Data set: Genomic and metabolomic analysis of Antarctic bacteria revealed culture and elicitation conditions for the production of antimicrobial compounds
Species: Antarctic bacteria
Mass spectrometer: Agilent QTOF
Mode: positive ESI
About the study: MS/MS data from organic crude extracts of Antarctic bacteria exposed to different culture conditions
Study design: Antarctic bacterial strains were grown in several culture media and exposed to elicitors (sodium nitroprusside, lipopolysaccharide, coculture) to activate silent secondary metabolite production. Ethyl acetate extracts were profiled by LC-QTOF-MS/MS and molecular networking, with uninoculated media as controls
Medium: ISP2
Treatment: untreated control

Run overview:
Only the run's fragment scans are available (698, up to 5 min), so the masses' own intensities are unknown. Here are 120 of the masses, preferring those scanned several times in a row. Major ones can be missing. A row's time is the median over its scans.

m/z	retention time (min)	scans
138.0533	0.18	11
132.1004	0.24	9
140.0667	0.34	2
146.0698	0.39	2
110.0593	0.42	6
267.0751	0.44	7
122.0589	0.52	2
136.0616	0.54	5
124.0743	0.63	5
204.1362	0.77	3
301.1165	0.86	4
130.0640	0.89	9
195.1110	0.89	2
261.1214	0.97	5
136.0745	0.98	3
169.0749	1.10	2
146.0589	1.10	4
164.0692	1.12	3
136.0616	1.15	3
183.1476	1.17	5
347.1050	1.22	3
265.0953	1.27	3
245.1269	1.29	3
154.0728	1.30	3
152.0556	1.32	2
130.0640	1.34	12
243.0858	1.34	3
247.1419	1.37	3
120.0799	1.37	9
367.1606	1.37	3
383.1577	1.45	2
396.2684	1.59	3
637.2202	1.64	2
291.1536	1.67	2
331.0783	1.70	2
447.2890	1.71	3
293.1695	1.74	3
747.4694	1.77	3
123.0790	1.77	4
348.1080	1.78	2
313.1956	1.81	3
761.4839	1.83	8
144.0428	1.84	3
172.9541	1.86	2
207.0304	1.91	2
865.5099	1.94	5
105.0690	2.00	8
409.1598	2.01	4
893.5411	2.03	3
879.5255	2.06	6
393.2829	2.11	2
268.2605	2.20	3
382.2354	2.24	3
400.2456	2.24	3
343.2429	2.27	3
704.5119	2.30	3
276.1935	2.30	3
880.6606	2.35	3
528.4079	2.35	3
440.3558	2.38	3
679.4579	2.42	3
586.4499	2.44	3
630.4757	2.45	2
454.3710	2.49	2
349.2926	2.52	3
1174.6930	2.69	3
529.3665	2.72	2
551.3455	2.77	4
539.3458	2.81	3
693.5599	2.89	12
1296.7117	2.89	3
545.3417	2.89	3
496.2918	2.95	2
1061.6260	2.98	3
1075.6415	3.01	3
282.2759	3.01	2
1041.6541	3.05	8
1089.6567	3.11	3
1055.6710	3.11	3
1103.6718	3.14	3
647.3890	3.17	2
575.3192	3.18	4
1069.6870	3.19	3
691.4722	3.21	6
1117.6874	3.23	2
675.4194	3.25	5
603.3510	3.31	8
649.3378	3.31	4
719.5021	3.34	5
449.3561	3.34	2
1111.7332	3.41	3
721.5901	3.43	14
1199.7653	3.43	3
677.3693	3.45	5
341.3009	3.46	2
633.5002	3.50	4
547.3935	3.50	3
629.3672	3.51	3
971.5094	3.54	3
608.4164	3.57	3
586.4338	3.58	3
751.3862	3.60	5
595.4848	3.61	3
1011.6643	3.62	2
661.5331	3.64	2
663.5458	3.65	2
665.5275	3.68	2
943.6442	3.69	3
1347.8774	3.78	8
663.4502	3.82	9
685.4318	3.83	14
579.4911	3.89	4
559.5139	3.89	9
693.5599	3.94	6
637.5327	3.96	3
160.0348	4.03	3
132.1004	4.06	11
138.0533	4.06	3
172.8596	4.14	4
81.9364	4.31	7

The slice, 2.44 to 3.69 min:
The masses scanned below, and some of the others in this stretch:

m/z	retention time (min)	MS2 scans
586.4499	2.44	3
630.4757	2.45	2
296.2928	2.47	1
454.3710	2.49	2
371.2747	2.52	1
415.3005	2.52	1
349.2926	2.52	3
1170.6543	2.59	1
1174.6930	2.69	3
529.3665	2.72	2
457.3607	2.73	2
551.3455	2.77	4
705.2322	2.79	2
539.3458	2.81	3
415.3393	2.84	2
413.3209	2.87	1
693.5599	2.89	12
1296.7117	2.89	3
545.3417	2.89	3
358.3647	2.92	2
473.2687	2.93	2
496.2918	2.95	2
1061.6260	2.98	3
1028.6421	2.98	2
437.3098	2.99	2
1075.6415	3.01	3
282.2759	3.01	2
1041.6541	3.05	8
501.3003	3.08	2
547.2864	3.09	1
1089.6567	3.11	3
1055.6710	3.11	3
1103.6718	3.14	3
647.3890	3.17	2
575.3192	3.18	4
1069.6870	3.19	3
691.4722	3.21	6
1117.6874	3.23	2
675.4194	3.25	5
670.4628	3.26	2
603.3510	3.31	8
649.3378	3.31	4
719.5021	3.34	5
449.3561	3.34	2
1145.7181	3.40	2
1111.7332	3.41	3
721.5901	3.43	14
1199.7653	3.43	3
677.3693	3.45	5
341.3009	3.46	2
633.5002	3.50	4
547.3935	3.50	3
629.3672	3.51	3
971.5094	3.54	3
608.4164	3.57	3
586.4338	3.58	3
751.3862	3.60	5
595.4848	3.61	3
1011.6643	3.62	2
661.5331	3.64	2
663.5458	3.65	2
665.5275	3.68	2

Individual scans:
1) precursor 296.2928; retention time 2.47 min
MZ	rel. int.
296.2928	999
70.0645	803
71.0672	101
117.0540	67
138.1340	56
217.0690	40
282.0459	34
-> Ion C19H38NO+, likely [M+H]+ of C19H37NO; structure open. A better scan would help confirm this. Estimated probability 0.73.
Peaks:
70.0645: C4H8N+
296.2928: C19H38NO+ (precursor)

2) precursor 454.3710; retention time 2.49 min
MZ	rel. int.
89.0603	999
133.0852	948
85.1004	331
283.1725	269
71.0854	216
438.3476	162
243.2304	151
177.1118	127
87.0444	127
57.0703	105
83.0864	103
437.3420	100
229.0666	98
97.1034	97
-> Tentatively CCCCCCCCCCCOCCOCCOCCOCCOCCOCCO or a related isomer (C23H48O7, [M+NH4]+). Estimated probability 0.65. Class: Organooxygen compounds.
Peaks:
57.0703: C4H9+
71.0854: C5H11+
83.0864: C6H11+
85.1004: C6H13+
87.0444: C4H7O2+
89.0603: C4H9O2+
133.0852: C6H13O3+
177.1118: C8H17O4+
243.2304: C15H31O2+
283.1725: C12H27O7+
437.3420: C23H49O7+ (NH3 lost)

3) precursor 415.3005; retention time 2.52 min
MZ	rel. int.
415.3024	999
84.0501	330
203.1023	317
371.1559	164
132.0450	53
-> Ion formula C21H44NaO6+; adduct and structure open. Another ion of the same compound would help confirm this.

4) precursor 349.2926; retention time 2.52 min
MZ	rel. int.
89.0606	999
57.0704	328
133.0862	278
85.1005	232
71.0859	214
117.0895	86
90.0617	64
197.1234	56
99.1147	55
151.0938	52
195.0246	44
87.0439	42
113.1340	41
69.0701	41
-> Ion formula C19H41O5+; adduct and structure open. A better scan would help confirm this. Estimated probability 0.96.
Peaks:
57.0704: C4H9+
69.0701: C5H9+
71.0859: C5H11+
85.1005: C6H13+
87.0439: C4H7O2+
117.0895: C6H13O2+

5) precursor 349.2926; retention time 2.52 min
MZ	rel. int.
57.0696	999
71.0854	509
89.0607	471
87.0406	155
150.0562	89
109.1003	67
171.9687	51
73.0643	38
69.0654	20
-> Tentatively 2-[2-[2-(2-undecoxyethoxy)ethoxy]ethoxy]ethanol, CCCCCCCCCCCOCCOCCOCCOCCO or a related isomer (C19H40O5, [M+H]+). Estimated probability 0.54.
Peaks:
57.0696: C4H9+
71.0854: C5H11+
109.1003: C8H13+

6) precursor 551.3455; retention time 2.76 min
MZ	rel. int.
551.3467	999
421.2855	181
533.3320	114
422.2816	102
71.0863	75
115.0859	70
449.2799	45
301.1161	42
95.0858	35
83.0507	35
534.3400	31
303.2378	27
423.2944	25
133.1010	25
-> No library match. Ranked ion formulas (unconfirmed): C33H47N2O5+, score 0.40. Losses from the precursor: H2O to 533.3320. Fragments with one fitting formula: 133.1010 C10H13+, 115.0859 C5H11N2O+, 95.0858 C7H11+, 71.0863 C5H11+.

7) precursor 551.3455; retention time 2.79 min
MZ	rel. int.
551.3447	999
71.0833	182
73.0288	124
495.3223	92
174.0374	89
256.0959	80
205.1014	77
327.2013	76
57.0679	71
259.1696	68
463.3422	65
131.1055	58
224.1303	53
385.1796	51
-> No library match. No confident formula. Fragments with one fitting formula: 73.0288 C3H5O2+.

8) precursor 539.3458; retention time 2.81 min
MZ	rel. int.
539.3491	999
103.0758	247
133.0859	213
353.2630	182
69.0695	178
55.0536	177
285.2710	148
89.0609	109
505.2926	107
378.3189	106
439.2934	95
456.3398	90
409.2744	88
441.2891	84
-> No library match. No confident formula. Fragments with one fitting formula: 89.0609 C4H9O2+, 69.0695 C5H9+, 55.0536 C4H7+. Often a marker: 89.0609 (polyethylene glycol unit); isomers are possible.

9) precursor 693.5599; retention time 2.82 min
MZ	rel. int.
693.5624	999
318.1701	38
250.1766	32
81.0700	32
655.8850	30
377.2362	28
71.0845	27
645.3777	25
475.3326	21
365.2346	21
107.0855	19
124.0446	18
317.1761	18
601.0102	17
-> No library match. No confident formula. Fragments with one fitting formula: 107.0855 C8H11+, 81.0700 C6H9+, 71.0845 C5H11+.

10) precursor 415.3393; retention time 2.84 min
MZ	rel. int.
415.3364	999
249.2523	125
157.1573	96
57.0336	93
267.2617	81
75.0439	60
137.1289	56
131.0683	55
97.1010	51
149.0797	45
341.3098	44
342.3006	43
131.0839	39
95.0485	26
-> Ion formula C24H47O5+; adduct and structure open. A better scan would help confirm this. Estimated probability 0.96.
Peaks:
57.0336: C3H5O+
75.0439: C3H7O2+
95.0485: C6H7O+
97.1010: C7H13+
131.0683: C6H11O3+
131.0839: C10H11+
149.0797: C6H13O4+
157.1573: C10H21O+
415.3364: C24H47O5+ (precursor)

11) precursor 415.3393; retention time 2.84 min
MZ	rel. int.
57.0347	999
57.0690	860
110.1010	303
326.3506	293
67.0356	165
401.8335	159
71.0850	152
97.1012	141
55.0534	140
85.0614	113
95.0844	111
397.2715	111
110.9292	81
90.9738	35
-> Ion formula probably C24H47O5+. Estimated probability 0.51.
Peaks:
55.0534: C4H7+
57.0347: C3H5O+
57.0690: C4H9+
71.0850: C5H11+
95.0844: C7H11+
97.1012: C7H13+

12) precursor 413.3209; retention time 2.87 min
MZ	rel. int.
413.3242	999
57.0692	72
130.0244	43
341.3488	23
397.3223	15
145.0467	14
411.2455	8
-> Ion formula probably C24H45O5+. A better scan would help confirm this. Estimated probability 0.72.
Peaks:
57.0692: C4H9+
413.3242: C24H45O5+ (precursor)

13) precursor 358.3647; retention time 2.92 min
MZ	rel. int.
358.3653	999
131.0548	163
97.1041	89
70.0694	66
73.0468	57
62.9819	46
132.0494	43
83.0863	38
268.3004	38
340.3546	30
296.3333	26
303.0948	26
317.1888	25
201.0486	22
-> Ion formula C22H48NO2+; adduct and structure open. A better scan would help confirm this.

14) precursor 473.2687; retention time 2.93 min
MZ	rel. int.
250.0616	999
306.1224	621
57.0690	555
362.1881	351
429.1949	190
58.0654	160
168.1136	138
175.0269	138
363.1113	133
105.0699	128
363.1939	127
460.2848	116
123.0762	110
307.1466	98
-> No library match. No confident formula. Fragments with one fitting formula: 105.0699 C8H9+, 58.0654 C3H8N+, 57.0690 C4H9+.

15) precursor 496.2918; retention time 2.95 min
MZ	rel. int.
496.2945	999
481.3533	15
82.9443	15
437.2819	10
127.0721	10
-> Ion formula probably C28H44NNaO3P+. Another ion of the same compound would help confirm this.

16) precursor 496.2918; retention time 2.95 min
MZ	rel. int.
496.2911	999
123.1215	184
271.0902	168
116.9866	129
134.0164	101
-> Ion formula probably C28H44NNaO3P+. Another ion of the same compound would help confirm this.

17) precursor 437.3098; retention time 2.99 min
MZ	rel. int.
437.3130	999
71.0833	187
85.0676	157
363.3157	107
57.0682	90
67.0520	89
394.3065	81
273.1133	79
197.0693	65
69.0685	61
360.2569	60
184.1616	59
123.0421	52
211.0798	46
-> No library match. No confident formula. Losses from the precursor: HNCO to 394.3065. Fragments with one fitting formula: 69.0685 C5H9+, 57.0682 C4H9+.

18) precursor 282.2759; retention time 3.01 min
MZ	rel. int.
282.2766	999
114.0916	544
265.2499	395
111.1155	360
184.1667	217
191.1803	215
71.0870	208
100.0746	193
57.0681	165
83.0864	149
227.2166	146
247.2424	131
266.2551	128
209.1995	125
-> Ion C18H36NO+, likely [M+H]+ of C18H35NO; structure open. Estimated probability 0.70.
Peaks:
57.0681: C4H9+
83.0864: C6H11+
100.0746: C5H10NO+
111.1155: C8H15+
114.0916: C6H12NO+
247.2424: C18H31+ (H2O + NH3 lost)
265.2499: C18H33O+ (NH3 lost)
282.2766: C18H36NO+ (precursor)

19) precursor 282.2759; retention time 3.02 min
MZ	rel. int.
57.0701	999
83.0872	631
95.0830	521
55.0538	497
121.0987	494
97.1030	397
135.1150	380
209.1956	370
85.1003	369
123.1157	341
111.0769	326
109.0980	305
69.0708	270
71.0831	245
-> Ion formula C18H36NO+; adduct and structure open. A better scan would help confirm this.

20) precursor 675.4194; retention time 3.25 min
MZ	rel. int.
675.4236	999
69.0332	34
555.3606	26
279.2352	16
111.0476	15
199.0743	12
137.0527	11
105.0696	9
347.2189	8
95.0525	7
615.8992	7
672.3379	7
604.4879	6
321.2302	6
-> Ion C40H60NaO7+, likely [M+Na]+ of C40H60O7; structure open. A better scan would help confirm this. Estimated probability 0.71.
Peaks:
69.0332: C4H5O+
105.0696: C8H9+
675.4236: C40H60NaO7+ (precursor)

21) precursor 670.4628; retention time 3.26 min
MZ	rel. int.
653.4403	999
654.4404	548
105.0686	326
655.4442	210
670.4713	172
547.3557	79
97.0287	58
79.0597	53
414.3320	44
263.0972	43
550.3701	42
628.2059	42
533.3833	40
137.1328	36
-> Appears at about the same time as scan 20, and together they fit one molecule, C40H60O7, as [M+Na]+ there and [M+NH4]+ here. That would make the ion C40H64NO7+.
Peaks:
97.0287: C5H5O2+
105.0686: C8H9+
533.3833: C32H53O6+
547.3557: C32H51O7+
550.3701: C31H52NO7+
653.4403: C40H61O7+ (NH3 lost)
654.4404: C39H60NO7+ (CH4 lost)
670.4713: C40H64NO7+ (precursor)

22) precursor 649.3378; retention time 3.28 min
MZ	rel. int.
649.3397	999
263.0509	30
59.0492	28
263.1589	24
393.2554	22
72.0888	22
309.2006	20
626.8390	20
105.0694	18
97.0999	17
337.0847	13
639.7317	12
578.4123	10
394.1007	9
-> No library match. No confident formula. Fragments with one fitting formula: 97.0999 C7H13+, 59.0492 C3H7O+.

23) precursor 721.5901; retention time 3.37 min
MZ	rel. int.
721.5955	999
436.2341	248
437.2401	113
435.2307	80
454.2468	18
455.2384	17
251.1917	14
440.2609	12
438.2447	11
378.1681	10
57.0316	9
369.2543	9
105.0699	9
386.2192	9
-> Ion formula probably C51H77O2+. A better scan would help confirm this.

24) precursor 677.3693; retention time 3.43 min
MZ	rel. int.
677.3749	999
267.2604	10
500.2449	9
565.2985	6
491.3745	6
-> Ion formula probably C41H49N4O5+. A better scan would help confirm this.

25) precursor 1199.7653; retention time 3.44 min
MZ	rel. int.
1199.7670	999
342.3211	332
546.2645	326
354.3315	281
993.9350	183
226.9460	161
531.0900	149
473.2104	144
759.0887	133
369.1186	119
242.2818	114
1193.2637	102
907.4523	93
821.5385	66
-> Ion formula C73H108NaO12+; adduct and structure open. A better scan would help confirm this.

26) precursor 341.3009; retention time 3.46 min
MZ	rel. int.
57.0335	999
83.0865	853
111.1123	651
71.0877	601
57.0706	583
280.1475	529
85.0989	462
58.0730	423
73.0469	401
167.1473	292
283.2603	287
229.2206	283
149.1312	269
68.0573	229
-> Ion formula C21H41O3+; adduct and structure open. A better scan would help confirm this. Some main peaks are unassigned, so the spectrum may be mixed.

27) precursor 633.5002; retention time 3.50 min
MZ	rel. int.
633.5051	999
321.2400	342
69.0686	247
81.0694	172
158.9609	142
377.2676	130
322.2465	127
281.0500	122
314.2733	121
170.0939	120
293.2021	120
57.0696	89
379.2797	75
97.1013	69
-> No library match. No confident formula. Fragments with one fitting formula: 97.1013 C7H13+, 69.0686 C5H9+, 57.0696 C4H9+.

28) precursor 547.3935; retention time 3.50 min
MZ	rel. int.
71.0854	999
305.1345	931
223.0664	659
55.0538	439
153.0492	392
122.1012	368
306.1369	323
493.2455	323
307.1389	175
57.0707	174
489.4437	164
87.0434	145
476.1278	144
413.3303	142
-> Ion formula probably C33H55O6+. A better scan would help confirm this.

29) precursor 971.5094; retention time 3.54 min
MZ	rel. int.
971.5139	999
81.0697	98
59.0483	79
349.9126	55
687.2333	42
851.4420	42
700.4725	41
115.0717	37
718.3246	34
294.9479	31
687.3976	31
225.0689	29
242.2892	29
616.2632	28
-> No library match. No confident formula. Fragments with one fitting formula: 81.0697 C6H9+, 59.0483 C3H7O+.

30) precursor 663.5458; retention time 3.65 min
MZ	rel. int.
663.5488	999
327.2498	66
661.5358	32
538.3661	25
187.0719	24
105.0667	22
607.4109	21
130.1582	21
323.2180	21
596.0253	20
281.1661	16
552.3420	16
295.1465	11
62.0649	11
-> Ion formula probably C39H74NaO6+. What was isolated is the M+2 isotope of that ion.

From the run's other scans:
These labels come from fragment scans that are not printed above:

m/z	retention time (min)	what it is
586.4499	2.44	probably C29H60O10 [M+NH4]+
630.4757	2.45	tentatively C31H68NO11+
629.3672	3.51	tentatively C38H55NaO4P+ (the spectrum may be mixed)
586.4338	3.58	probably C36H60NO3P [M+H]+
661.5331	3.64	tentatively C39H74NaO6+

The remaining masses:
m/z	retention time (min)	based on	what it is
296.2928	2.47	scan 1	probably C19H37NO [M+H]+
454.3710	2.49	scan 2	tentatively CCCCCCCCCCCOCCOCCOCCOCCOCCOCCO or an isomer, C23H48O7 [M+NH4]+, usually a lab contaminant
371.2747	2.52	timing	probably [M+Na]+ of the molecule that gives 349.2926 (C19H40O5), usually a lab contaminant
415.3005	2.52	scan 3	probably C21H44NaO6+
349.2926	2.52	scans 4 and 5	tentatively 2-[2-[2-(2-undecoxyethoxy)ethoxy]ethoxy]ethanol or an isomer, C19H40O5 [M+H]+, usually a lab contaminant
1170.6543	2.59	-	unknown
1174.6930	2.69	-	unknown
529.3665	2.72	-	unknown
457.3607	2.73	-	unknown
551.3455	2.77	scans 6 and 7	unknown
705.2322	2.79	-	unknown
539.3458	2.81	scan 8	unknown
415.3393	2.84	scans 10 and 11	probably C24H47O5+
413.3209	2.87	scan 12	tentatively C24H45O5+
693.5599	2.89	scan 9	unknown
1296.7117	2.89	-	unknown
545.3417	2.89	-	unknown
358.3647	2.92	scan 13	probably C22H48NO2+
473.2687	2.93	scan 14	unknown
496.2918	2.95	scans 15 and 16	tentatively C28H44NNaO3P+
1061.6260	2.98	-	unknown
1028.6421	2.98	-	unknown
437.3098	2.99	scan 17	unknown
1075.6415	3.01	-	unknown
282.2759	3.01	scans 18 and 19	probably C18H35NO [M+H]+
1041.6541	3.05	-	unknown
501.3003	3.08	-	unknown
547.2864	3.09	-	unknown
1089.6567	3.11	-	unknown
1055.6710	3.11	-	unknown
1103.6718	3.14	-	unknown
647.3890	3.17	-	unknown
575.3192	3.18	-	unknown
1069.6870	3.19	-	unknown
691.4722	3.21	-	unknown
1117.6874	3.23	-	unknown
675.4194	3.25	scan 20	probably C40H60O7 [M+Na]+
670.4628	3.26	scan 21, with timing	probably [M+NH4]+ of the molecule that gives 675.4194 (C40H60O7)
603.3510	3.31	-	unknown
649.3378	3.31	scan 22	unknown
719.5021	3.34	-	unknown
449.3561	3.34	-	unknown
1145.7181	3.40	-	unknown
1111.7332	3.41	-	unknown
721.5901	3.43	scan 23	tentatively C51H77O2+
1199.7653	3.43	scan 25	probably C73H108NaO12+
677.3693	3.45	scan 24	tentatively C41H49N4O5+
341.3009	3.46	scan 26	probably C21H41O3+ (the spectrum may be mixed)
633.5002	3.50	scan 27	unknown
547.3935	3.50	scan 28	tentatively C33H55O6+
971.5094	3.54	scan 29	unknown
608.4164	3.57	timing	probably [M+Na]+ of the molecule that gives 586.4338 (C36H60NO3P)
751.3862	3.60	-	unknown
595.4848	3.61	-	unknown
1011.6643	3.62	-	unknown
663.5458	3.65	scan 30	perhaps an isotope peak of C39H74NaO6+
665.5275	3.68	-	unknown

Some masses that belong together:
- At 2.52 min, 2 masses probably come from one molecule, tentatively 2-[2-[2-(2-undecoxyethoxy)ethoxy]ethoxy]ethanol or an isomer (C19H40O5), usually a lab contaminant: 349.2926 [M+H]+ and 371.2747 [M+Na]+.
- At 3.25 min, 2 masses probably come from one molecule, C40H60O7: 675.4194 [M+Na]+ and 670.4628 [M+NH4]+.
- At 3.58 min, 2 masses probably come from one molecule, C36H60NO3P: 586.4338 [M+H]+ and 608.4164 [M+Na]+.